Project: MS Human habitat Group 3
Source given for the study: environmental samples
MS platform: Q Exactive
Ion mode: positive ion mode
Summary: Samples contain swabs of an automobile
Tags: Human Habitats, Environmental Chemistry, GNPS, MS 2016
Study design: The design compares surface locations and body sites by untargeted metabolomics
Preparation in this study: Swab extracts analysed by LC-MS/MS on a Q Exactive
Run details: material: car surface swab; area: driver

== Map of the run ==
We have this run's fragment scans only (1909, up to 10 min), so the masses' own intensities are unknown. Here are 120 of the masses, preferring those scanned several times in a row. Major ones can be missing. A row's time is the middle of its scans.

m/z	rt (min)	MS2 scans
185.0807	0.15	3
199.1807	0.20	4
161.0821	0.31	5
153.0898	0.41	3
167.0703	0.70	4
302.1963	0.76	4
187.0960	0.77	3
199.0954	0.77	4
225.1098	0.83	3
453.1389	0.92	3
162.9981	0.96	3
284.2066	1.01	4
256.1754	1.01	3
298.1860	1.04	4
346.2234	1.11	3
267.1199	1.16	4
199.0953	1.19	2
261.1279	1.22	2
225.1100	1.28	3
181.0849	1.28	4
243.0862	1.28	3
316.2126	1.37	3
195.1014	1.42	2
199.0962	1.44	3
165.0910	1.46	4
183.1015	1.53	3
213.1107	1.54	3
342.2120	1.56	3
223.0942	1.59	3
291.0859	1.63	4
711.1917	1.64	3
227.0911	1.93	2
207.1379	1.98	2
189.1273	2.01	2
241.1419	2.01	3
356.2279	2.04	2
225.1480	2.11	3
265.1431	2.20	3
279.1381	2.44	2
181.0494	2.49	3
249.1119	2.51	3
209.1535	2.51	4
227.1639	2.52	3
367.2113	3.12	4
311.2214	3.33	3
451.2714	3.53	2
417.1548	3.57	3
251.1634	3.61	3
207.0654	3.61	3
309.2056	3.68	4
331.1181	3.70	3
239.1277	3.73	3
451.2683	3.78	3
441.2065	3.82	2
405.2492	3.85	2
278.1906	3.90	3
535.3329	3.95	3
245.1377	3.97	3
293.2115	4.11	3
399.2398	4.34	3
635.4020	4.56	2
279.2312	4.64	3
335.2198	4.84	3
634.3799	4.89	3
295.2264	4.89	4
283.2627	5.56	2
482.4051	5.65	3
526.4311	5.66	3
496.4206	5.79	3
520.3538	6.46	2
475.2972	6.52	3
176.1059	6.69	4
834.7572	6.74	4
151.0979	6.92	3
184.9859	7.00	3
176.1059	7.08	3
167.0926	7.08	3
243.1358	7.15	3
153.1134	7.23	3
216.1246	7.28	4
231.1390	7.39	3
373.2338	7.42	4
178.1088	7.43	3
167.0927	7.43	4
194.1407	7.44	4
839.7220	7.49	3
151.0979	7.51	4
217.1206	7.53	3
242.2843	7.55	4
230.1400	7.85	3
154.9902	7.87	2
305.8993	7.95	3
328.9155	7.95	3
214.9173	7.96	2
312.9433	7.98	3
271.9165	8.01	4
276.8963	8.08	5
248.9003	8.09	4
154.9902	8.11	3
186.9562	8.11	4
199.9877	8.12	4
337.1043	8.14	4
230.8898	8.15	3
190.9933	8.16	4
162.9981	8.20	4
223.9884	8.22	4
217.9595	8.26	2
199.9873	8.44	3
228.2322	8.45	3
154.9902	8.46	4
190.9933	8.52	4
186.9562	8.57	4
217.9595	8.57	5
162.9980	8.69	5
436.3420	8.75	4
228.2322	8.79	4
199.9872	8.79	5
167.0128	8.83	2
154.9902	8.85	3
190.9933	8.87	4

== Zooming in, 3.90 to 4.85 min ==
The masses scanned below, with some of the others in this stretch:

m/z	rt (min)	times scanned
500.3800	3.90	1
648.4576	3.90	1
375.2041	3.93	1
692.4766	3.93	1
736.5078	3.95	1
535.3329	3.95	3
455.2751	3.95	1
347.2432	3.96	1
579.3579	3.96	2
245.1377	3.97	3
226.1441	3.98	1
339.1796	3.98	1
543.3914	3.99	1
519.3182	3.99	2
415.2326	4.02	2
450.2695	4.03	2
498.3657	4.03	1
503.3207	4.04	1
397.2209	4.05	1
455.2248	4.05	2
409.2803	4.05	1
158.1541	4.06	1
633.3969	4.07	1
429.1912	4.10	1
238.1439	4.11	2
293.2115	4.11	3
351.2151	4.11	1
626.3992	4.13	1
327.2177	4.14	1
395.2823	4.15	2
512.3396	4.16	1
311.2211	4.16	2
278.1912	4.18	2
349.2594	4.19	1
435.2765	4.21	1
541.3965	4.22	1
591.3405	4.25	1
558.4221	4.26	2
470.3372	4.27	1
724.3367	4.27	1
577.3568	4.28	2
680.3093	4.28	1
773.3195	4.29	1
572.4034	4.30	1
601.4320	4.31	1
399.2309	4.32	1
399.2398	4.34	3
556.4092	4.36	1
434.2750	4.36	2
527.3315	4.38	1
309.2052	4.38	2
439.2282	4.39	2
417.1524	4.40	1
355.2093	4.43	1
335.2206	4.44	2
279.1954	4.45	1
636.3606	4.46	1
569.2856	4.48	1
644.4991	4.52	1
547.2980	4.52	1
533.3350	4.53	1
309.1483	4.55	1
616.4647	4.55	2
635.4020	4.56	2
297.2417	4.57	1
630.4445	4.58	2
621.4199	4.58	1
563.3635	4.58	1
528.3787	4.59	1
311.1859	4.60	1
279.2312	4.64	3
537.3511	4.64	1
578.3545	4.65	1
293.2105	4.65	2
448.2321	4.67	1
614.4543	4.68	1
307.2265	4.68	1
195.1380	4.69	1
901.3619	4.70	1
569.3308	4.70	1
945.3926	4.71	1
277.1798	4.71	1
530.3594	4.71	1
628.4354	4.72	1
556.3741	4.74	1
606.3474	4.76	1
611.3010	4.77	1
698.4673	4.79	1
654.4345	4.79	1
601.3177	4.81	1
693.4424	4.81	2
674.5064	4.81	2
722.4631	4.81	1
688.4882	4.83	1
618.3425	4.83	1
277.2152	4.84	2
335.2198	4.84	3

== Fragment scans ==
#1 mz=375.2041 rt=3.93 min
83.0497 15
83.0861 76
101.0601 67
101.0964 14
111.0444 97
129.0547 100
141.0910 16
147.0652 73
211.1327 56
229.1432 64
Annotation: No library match. Formula: undetermined. By mass alone: 111.0444 C6H7O2+, 101.0964 C6H13O+, 101.0601 C5H9O2+, 83.0861 C6H11+, 83.0497 C5H7O+.

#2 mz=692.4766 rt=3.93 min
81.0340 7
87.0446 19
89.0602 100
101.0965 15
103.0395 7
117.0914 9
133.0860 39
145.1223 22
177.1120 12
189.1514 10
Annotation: Ion C32H70NO14+, likely [M+NH4]+ of C32H66O14; structure open.
Annotated peaks:
  81.0340 = C5H5O+
  87.0446 = C4H7O2+
  89.0602 = C4H9O2+
  101.0965 = C6H13O+
  103.0395 = C4H7O3+
  117.0914 = C6H13O2+
  145.1223 = C8H17O2+
  177.1120 = C8H17O4+

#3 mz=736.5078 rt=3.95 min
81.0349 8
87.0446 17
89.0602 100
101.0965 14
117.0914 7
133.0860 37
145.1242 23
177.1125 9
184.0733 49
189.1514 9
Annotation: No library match. Formula: undetermined. By mass alone: 117.0914 C6H13O2+, 101.0965 C6H13O+, 89.0602 C4H9O2+, 87.0446 C4H7O2+. Possible markers: 89.0602 (polyethylene glycol unit).

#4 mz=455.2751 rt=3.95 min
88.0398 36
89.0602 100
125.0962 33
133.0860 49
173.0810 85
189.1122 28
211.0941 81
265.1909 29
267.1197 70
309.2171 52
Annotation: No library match. Formula: undetermined. Precursor loses C6H10O4 to 309.2171. By mass alone: 89.0602 C4H9O2+, 88.0398 C3H6NO2+. Possible markers: 89.0602 (polyethylene glycol unit).

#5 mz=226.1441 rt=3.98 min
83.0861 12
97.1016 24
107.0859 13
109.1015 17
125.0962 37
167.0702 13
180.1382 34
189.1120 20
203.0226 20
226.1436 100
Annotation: Ion C12H20NO3+, likely [M+H]+ of C12H19NO3; structure open.
Annotated peaks:
  83.0861 = C6H11+
  97.1016 = C7H13+
  107.0859 = C8H11+
  109.1015 = C8H13+
  125.0962 = C8H13O+
  167.0702 = C9H11O3+ loss of C3H9N
  180.1382 = C11H18NO+ loss of CH2O2
  226.1436 = precursor

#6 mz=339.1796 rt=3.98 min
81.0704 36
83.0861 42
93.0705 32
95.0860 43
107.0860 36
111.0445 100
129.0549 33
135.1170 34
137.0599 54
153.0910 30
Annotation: Best ion formula, uncertain: C18H27O6+.
Annotated peaks:
  81.0704 = C6H9+
  83.0861 = C6H11+
  93.0705 = C7H9+
  95.0860 = C7H11+
  107.0860 = C8H11+
  111.0445 = C6H7O2+
  129.0549 = C6H9O3+
  135.1170 = C10H15+
  137.0599 = C8H9O2+
  153.0910 = C9H13O2+

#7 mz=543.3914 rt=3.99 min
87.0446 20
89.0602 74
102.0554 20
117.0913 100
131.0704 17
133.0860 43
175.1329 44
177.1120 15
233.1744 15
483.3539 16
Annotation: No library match. Formula: undetermined. By mass alone: 117.0913 C6H13O2+, 102.0554 C4H8NO2+, 89.0602 C4H9O2+, 87.0446 C4H7O2+. Possible markers: 89.0602 (polyethylene glycol unit).

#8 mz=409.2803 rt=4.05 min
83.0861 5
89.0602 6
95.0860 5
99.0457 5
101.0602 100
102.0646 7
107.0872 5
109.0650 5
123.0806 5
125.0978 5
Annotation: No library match. Formula candidates: C20H41O8+ 0.35. By mass alone: 109.0650 C7H9O+, 101.0602 C5H9O2+, 89.0602 C4H9O2+.

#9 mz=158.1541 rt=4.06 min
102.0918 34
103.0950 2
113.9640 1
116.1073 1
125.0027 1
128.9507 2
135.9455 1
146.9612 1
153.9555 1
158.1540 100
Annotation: Ion C9H20NO+, likely [M+H]+ of C9H19NO; structure open. This scan alone may not settle the call.
Annotated peaks:
  102.0918 = C5H12NO+ loss of C4H8
  158.1540 = precursor

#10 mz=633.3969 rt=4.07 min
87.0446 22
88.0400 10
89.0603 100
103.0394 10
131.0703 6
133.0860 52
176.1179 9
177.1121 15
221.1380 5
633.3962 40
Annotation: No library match. Formula: undetermined. By mass alone: 103.0394 C4H7O3+, 89.0603 C4H9O2+, 88.0400 C3H6NO2+, 87.0446 C4H7O2+. Possible markers: 89.0603 (polyethylene glycol unit).

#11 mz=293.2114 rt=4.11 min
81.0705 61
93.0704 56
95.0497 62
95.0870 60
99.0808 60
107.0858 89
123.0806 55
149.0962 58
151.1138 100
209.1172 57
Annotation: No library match. Formula: undetermined. By mass alone: 123.0806 C8H11O+, 107.0858 C8H11+, 99.0808 C6H11O+, 95.0497 C6H7O+, 93.0704 C7H9+, 81.0705 C6H9+.

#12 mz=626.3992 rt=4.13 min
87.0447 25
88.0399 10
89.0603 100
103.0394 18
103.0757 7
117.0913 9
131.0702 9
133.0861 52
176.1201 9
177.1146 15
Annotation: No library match. Formula: undetermined. By mass alone: 117.0913 C6H13O2+, 103.0757 C5H11O2+, 103.0394 C4H7O3+, 89.0603 C4H9O2+, 88.0399 C3H6NO2+, 87.0447 C4H7O2+. Possible markers: 89.0603 (polyethylene glycol unit).

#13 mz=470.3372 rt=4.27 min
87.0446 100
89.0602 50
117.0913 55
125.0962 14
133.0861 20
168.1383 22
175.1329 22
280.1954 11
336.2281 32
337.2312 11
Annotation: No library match. Formula: undetermined. By mass alone: 117.0913 C6H13O2+, 89.0602 C4H9O2+, 87.0446 C4H7O2+. Possible markers: 89.0602 (polyethylene glycol unit).

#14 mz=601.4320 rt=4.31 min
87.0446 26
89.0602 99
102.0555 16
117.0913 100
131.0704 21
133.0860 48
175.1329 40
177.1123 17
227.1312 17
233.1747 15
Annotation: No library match. Formula: undetermined. By mass alone: 117.0913 C6H13O2+, 102.0555 C4H8NO2+, 89.0602 C4H9O2+, 87.0446 C4H7O2+. Possible markers: 89.0602 (polyethylene glycol unit).

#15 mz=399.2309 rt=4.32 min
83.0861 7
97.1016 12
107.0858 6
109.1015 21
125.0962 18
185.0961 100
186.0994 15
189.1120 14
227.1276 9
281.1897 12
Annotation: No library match. Formula candidates: C20H35N2O4S+ 0.63. Top candidate: [M+H]+ of C20H34N2O4S. Assuming C20H35N2O4S+: fragment formulas: 281.1897 C12H29N2O3S+, 227.1276 C12H19O4+, 189.1120 C9H17O4+, 185.0961 C13H13O+, 125.0962 C8H13O+, 109.1015 C8H13+, 107.0858 C8H11+, 97.1016 C7H13+, 83.0861 C6H11+.

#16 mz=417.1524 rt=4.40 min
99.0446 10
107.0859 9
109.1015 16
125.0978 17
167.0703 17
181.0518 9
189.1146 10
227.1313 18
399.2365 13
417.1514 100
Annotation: The ion is C20H26NaO8+. Another ion of the same compound would help confirm this.

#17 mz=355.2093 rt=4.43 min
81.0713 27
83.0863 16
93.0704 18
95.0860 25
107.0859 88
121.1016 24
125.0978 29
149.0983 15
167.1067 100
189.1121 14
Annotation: Ion C19H31O6+, likely [M+H]+ of C19H30O6; structure open. This scan alone may not settle the call.
Annotated peaks:
  83.0863 = C6H11+
  93.0704 = C7H9+
  95.0860 = C7H11+
  107.0859 = C8H11+
  121.1016 = C9H13+
  167.1067 = C10H15O2+
  189.1121 = C9H17O4+

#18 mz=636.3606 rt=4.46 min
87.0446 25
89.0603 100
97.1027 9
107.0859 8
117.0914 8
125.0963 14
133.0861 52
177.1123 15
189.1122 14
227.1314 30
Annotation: Best ion formula, uncertain: C30H54NO13+. This scan alone may not settle the call.
Annotated peaks:
  87.0446 = C4H7O2+
  89.0603 = C4H9O2+
  107.0859 = C8H11+
  117.0914 = C6H13O2+
  125.0963 = C8H13O+
  177.1123 = C8H17O4+
  189.1122 = C9H17O4+
  227.1314 = C15H17NO+•

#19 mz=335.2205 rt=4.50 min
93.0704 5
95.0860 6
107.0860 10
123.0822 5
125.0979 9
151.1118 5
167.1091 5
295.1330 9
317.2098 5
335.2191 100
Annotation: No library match. Formula: undetermined. Precursor loses H2O to 317.2098. By mass alone: 107.0860 C8H11+, 95.0860 C7H11+, 93.0704 C7H9+.

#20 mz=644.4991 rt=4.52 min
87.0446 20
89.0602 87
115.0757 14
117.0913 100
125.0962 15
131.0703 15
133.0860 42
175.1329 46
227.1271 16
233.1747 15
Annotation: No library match. Formula: undetermined. By mass alone: 125.0962 C8H13O+, 117.0913 C6H13O2+, 115.0757 C6H11O2+, 89.0602 C4H9O2+, 87.0446 C4H7O2+. Possible markers: 89.0602 (polyethylene glycol unit).

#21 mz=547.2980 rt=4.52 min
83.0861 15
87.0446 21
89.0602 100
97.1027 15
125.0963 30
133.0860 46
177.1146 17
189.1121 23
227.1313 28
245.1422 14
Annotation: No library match. Formula: undetermined. By mass alone: 125.0963 C8H13O+, 89.0602 C4H9O2+, 87.0446 C4H7O2+, 83.0861 C6H11+. Possible markers: 89.0602 (polyethylene glycol unit).

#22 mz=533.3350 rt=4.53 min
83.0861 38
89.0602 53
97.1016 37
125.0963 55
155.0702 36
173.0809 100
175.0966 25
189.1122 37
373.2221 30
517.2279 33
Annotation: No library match. Formula candidates: C26H50N2O7P+ 0.75. Top candidate: [M+H]+ of C26H49N2O7P. Assuming C26H50N2O7P+: peaks explained: 189.1122 C9H17O4+, 175.0966 C8H15O4+, 173.0809 C8H13O4+, 155.0702 C8H11O3+, 125.0963 C8H13O+, 97.1016 C7H13+, 83.0861 C6H11+.

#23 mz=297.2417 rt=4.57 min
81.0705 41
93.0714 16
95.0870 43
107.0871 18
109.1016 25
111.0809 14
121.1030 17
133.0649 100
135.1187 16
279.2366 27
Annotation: The ion is C18H33O3+. This scan alone may not settle the call.
Annotated peaks:
  81.0705 = C6H9+
  109.1016 = C8H13+
  111.0809 = C7H11O+
  133.0649 = C9H9O+

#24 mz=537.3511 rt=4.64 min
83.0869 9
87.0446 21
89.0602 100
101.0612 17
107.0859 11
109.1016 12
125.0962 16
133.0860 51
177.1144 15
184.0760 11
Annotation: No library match. Formula: undetermined. By mass alone: 125.0962 C8H13O+, 109.1016 C8H13+, 107.0859 C8H11+, 89.0602 C4H9O2+, 87.0446 C4H7O2+. Possible markers: 89.0602 (polyethylene glycol unit).

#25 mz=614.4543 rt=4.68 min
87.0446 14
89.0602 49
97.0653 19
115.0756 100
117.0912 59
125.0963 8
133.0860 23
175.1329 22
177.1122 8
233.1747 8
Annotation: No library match. Formula: undetermined. By mass alone: 125.0963 C8H13O+, 117.0912 C6H13O2+, 115.0756 C6H11O2+, 97.0653 C6H9O+, 89.0602 C4H9O2+, 87.0446 C4H7O2+. Possible markers: 89.0602 (polyethylene glycol unit).

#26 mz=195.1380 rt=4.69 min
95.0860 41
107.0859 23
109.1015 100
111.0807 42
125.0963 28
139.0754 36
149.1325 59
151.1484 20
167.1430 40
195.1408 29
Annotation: Ion C12H19O2+, likely [M+H]+ of C12H18O2; structure open.
Annotated peaks:
  95.0860 = C7H11+
  107.0859 = C8H11+ loss of C4H8O2
  109.1015 = C8H13+ loss of C4H6O2
  111.0807 = C7H11O+ loss of C5H8O
  125.0963 = C8H13O+ loss of C4H6O
  139.0754 = C8H11O2+ loss of C4H8
  149.1325 = C11H17+ loss of CH2O2
  151.1484 = C11H19+ loss of CO2
  167.1430 = C11H19O+ loss of CO

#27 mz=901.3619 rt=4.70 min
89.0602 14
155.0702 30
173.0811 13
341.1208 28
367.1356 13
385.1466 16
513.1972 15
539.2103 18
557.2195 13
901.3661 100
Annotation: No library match. Formula: undetermined. By mass alone: 89.0602 C4H9O2+. Possible markers: 89.0602 (polyethylene glycol unit).

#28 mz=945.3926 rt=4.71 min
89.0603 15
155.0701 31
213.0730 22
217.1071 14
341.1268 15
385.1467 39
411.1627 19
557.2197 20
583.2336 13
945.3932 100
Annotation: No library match. Formula: undetermined. By mass alone: 89.0603 C4H9O2+. Possible markers: 89.0603 (polyethylene glycol unit).

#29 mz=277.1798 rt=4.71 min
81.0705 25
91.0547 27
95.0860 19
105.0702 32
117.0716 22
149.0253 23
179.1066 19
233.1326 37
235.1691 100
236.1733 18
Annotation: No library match. Formula: undetermined. Precursor loses C2H2O to 235.1691. By mass alone: 105.0702 C8H9+, 95.0860 C7H11+, 91.0547 C7H7+, 81.0705 C6H9+. Possible markers: 91.0547 (benzyl or tropylium).

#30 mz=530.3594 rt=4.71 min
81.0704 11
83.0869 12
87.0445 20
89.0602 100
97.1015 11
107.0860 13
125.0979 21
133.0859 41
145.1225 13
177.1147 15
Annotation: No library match. Formula candidates: C28H53NO6P+ 0.33. By mass alone: 145.1225 C8H17O2+, 107.0860 C8H11+, 97.1015 C7H13+, 89.0602 C4H9O2+, 87.0445 C4H7O2+, 81.0704 C6H9+. Possible markers: 89.0602 (polyethylene glycol unit).

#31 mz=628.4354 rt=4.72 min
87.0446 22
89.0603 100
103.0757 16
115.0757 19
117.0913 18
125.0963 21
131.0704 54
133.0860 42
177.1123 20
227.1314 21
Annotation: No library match. Formula: undetermined. By mass alone: 131.0704 C6H11O3+, 125.0963 C8H13O+, 117.0913 C6H13O2+, 115.0757 C6H11O2+, 103.0757 C5H11O2+, 89.0603 C4H9O2+, 87.0446 C4H7O2+. Possible markers: 89.0603 (polyethylene glycol unit).

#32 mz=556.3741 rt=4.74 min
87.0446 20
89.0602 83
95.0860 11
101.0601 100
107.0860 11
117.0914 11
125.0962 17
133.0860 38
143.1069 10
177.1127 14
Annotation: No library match. Formula: undetermined. By mass alone: 143.1069 C8H15O2+, 125.0962 C8H13O+, 117.0914 C6H13O2+, 107.0860 C8H11+, 101.0601 C5H9O2+, 95.0860 C7H11+, 89.0602 C4H9O2+, 87.0446 C4H7O2+. Possible markers: 89.0602 (polyethylene glycol unit).

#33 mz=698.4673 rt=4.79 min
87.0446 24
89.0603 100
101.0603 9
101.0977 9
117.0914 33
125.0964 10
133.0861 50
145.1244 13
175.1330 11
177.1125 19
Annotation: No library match. Formula: undetermined. By mass alone: 125.0964 C8H13O+, 117.0914 C6H13O2+, 101.0603 C5H9O2+, 89.0603 C4H9O2+, 87.0446 C4H7O2+. Possible markers: 89.0603 (polyethylene glycol unit).

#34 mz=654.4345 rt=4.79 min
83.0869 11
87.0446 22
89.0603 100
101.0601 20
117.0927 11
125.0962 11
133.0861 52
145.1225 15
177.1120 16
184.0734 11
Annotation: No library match. Formula candidates: C32H65NO10P+ 0.30. By mass alone: 145.1225 C8H17O2+, 101.0601 C5H9O2+, 89.0603 C4H9O2+, 87.0446 C4H7O2+. Possible markers: 89.0603 (polyethylene glycol unit).

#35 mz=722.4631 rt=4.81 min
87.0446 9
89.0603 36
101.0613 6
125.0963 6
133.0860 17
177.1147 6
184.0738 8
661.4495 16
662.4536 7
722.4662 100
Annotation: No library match. Formula: undetermined. By mass alone: 125.0963 C8H13O+, 89.0603 C4H9O2+, 87.0446 C4H7O2+. Possible markers: 89.0603 (polyethylene glycol unit).

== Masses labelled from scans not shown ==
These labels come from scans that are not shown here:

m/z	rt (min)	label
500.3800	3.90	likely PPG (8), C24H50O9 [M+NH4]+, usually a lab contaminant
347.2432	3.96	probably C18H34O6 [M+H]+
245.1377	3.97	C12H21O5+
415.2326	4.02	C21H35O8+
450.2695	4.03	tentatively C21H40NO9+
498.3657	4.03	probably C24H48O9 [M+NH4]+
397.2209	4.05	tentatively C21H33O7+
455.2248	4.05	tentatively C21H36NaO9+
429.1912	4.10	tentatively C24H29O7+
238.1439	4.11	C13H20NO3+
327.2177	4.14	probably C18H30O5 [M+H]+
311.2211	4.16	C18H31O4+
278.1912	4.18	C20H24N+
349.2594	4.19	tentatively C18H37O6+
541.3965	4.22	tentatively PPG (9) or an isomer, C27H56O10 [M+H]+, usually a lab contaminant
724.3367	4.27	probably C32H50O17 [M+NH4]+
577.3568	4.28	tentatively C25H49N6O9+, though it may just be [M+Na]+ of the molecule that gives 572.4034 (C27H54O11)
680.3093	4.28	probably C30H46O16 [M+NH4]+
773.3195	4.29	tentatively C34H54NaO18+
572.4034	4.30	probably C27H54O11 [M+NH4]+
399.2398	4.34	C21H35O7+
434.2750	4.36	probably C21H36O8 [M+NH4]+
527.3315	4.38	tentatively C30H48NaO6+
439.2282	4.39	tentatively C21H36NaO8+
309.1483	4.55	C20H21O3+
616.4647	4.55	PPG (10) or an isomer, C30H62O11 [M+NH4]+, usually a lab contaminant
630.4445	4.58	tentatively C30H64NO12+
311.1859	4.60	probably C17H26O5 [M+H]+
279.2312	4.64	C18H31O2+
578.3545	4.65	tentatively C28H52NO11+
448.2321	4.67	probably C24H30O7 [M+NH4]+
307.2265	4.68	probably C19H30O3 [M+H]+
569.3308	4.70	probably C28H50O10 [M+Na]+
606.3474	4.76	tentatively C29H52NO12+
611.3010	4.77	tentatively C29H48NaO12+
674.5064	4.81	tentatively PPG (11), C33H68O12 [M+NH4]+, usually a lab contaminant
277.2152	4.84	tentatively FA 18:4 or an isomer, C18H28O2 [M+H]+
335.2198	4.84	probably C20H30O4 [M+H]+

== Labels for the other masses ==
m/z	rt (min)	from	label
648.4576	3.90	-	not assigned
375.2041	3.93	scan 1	not assigned
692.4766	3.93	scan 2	probably C32H66O14 [M+NH4]+
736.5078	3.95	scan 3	not assigned
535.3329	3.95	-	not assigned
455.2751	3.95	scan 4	not assigned
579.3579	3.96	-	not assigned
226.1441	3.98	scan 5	probably C12H19NO3 [M+H]+
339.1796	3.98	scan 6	tentatively C18H27O6+
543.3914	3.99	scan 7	not assigned
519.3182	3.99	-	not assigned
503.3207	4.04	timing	probably [M+Na]+ of the molecule that gives 498.3657 (C24H48O9)
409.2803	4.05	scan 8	not assigned
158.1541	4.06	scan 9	probably C9H19NO [M+H]+
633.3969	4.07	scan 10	not assigned
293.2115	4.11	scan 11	not assigned
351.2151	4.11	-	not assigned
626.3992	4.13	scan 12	not assigned
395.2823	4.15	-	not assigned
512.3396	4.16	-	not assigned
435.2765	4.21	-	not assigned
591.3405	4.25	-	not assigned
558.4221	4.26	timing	probably [M+NH4]+ of the molecule that gives 541.3965 (tentatively PPG (9) or an isomer), usually a lab contaminant
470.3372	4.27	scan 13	not assigned
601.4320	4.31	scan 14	not assigned
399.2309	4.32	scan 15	not assigned
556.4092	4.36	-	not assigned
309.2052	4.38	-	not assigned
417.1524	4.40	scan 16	probably C20H26NaO8+
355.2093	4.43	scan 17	probably C19H30O6 [M+H]+
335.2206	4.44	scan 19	not assigned
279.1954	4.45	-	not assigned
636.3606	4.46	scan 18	tentatively C30H54NO13+
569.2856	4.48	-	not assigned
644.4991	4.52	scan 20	not assigned
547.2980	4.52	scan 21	not assigned
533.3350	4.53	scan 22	not assigned
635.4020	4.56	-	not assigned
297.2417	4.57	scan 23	probably C18H33O3+
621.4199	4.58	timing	probably [M+Na]+ of the molecule that gives 616.4647 (PPG (10) or an isomer), usually a lab contaminant
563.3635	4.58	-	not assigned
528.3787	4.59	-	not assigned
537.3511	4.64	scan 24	not assigned
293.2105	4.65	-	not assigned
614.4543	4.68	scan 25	not assigned
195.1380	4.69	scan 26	probably C12H18O2 [M+H]+
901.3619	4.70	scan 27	not assigned
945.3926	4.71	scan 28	not assigned
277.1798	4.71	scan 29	not assigned
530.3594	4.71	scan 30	not assigned
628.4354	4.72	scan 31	not assigned
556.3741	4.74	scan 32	not assigned
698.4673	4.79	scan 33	not assigned
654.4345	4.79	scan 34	not assigned
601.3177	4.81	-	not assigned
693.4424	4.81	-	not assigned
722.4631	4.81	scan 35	not assigned
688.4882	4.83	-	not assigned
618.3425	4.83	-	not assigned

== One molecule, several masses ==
- At 4.03 min, 2 masses probably come from one molecule, C24H48O9: 498.3657 [M+NH4]+ and 503.3207 [M+Na]+.
- At 4.22 min, 2 masses probably come from one molecule, tentatively PPG (9) or an isomer (C27H56O10), usually a lab contaminant: 541.3965 [M+H]+ and 558.4221 [M+NH4]+.
- At 4.55 min, 2 masses probably come from one molecule, PPG (10) or an isomer (C30H62O11), usually a lab contaminant: 616.4647 [M+NH4]+ and 621.4199 [M+Na]+.